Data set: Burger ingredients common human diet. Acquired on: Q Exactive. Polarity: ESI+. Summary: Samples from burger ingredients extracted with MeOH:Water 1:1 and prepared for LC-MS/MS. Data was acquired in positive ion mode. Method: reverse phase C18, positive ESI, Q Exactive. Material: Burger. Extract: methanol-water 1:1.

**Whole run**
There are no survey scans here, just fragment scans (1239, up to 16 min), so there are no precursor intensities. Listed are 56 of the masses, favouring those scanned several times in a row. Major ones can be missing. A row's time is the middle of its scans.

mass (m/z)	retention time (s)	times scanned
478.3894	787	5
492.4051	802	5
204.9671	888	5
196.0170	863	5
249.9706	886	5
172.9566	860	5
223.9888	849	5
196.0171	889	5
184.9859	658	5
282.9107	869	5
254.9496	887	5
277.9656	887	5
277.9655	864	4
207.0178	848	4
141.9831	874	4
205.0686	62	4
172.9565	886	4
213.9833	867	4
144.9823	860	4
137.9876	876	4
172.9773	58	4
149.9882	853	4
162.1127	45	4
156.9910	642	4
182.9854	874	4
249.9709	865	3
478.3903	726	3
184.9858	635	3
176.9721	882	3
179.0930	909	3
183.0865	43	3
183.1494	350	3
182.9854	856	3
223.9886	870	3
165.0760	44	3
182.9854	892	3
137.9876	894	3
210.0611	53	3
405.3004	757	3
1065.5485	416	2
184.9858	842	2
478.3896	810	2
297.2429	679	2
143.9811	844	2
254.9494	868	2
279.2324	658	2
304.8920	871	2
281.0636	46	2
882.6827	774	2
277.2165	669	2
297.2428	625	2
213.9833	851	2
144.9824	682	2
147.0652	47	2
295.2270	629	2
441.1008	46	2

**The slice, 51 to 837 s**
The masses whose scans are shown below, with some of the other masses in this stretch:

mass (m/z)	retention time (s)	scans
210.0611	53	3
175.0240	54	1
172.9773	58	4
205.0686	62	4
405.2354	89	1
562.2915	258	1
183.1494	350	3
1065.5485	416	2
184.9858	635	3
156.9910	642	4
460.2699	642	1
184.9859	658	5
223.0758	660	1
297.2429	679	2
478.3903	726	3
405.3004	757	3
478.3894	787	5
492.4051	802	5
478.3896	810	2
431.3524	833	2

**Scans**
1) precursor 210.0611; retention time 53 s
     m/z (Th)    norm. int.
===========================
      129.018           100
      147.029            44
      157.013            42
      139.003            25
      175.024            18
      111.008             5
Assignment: Neutral formula C6H8O7 ([M+NH4]+); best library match Citric acid, SMILES O=C(O)CC(O)(CC(=O)O)C(=O)O.
Assigned peaks: 111.008 C5H3O3+; 129.018 C5H5O4+; 147.029 C5H7O5+ (CH5NO2 lost); 157.013 C6H5O5+ (2 H2O + NH3 lost); 175.024 C6H7O6+ (H2O + NH3 lost)

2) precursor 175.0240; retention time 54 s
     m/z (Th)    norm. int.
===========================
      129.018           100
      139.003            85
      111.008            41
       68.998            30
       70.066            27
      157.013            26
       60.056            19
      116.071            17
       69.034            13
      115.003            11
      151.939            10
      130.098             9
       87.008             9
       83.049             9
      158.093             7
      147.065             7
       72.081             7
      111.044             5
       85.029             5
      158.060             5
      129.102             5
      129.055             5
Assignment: Appears at about the same time as scan 1, and together they fit one molecule, C6H8O7, as [M+NH4]+ there and [M+H-H2O]+ here. The ion is then C6H7O6+.
Assigned peaks: 68.998 C3HO2+; 69.034 C4H5O+; 85.029 C4H5O2+ (C2H2O4 lost); 87.008 C3H3O3+ (C3H4O3 lost); 111.008 C5H3O3+ (CH2O2 + H2O lost); 115.003 C4H3O4+ (C2H4O2 lost); 129.018 C5H5O4+ (CH2O2 lost); 157.013 C6H5O5+ (H2O lost)

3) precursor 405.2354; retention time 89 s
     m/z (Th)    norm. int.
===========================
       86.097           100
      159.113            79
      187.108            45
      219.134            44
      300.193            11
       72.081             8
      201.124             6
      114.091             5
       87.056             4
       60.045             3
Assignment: C17H33N4O7+; most likely C17H32N4O7 as [M+H]+. No structure assigned.
Assigned peaks: 72.081 C4H10N+; 86.097 C5H12N+; 87.056 C3H7N2O+; 114.091 C6H12NO+; 159.113 C7H15N2O2+; 187.108 C8H15N2O3+; 201.124 C9H17N2O3+; 219.134 C9H19N2O4+; 300.193 C14H26N3O4+
Ranked candidates for C17H32N4O7 [M+H]+: CC(C)CC(NC(=O)C(NC(=O)C(N)CO)C(C)C)C(=O)NC(CO)C(=O)O: 44%; CCC(C)C(NC(=O)C(NC(=O)C(N)CO)C(C)C)C(=O)NC(CO)C(=O)O (in silico): 4%; something else: 52%

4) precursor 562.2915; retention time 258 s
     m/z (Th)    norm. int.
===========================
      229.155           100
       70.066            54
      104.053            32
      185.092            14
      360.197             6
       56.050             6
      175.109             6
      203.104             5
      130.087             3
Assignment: C24H44N5O8S+; most likely C24H43N5O8S as [M+H]+. No structure assigned.
Assigned peaks: 56.050 C3H6N+; 70.066 C4H8N+; 104.053 C4H10NS+; 175.109 C7H15N2O3+; 185.092 C8H13N2O3+; 203.104 C8H15N2O4+; 229.155 C11H21N2O3+
Ranked candidates for C24H43N5O8S [M+H]+: CSCCC(NC(=O)C(NC(=O)C(N)C(C)O)C(C)O)C(=O)N1CCCC1C(=O)NC(CC(C)C)C(=O)O (in silico): 7%; CCC(C)C(NC(=O)C1CCCN1C(=O)C(CCSC)NC(=O)C(NC(=O)C(N)C(C)O)C(C)O)C(=O)O (in silico): 5%; something else: 88%

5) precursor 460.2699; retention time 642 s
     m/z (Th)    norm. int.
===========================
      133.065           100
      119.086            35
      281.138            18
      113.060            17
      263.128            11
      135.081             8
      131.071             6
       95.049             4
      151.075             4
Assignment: Ion formula probably C26H38NO6+.
Assigned peaks: 113.060 C6H9O2+; 119.086 C9H11+; 131.071 C6H11O3+; 133.065 C9H9O+; 135.081 C9H11O+; 263.128 C15H19O4+; 281.138 C15H21O5+

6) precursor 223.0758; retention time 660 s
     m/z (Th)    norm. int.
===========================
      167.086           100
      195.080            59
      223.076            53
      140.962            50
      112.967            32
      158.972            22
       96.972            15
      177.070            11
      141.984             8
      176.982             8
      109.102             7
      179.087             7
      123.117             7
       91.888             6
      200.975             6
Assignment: The ion is C15H11O2+.
Assigned peaks: 167.086 C13H11+ (C2O2 lost); 177.070 C14H9+ (CH2O2 lost); 195.080 C14H11O+ (CO lost); 223.076 C15H11O2+ (precursor)

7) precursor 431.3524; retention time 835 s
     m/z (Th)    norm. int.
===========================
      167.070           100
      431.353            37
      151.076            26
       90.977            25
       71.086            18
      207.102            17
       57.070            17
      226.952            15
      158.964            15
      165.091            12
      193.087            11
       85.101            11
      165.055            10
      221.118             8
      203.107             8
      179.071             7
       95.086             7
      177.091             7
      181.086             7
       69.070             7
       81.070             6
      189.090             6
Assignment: The ion is C28H47O3+. Likely class: Prenol lipids.
Assigned peaks: 57.070 C4H9+; 69.070 C5H9+; 71.086 C5H11+; 81.070 C6H9+; 85.101 C6H13+; 95.086 C7H11+; 151.076 C9H11O2+; 165.055 C9H9O3+; 165.091 C10H13O2+; 167.070 C9H11O3+; 177.091 C11H13O2+; 179.071 C10H11O3+; 181.086 C10H13O3+; 193.087 C11H13O3+; 203.107 C13H15O2+; 207.102 C12H15O3+; 221.118 C13H17O3+; 431.353 C28H47O3+ (precursor)

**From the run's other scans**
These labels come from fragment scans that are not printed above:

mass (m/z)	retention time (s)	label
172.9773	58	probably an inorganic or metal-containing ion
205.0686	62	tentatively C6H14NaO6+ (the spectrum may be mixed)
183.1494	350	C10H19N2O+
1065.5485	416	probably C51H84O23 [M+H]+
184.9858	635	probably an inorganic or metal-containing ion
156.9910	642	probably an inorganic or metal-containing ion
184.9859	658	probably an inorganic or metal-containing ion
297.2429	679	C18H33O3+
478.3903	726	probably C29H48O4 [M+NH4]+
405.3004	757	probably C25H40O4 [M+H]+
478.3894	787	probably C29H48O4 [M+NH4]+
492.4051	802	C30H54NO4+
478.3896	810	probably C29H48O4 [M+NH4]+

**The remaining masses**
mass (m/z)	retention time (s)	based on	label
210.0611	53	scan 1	putatively Citric acid, C6H8O7 [M+NH4]+
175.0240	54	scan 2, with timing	probably [M+H-H2O]+ of the molecule that gives 210.0611 (putatively Citric acid)
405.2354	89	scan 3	probably C17H32N4O7 [M+H]+
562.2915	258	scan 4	probably C24H43N5O8S [M+H]+
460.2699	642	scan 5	tentatively C26H38NO6+
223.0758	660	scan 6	C15H11O2+
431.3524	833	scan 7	C28H47O3+

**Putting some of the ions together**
- At 53 s, 2 masses probably come from one molecule, putatively Citric acid (C6H8O7): 210.0611 [M+NH4]+ and 175.0240 [M+H-H2O]+.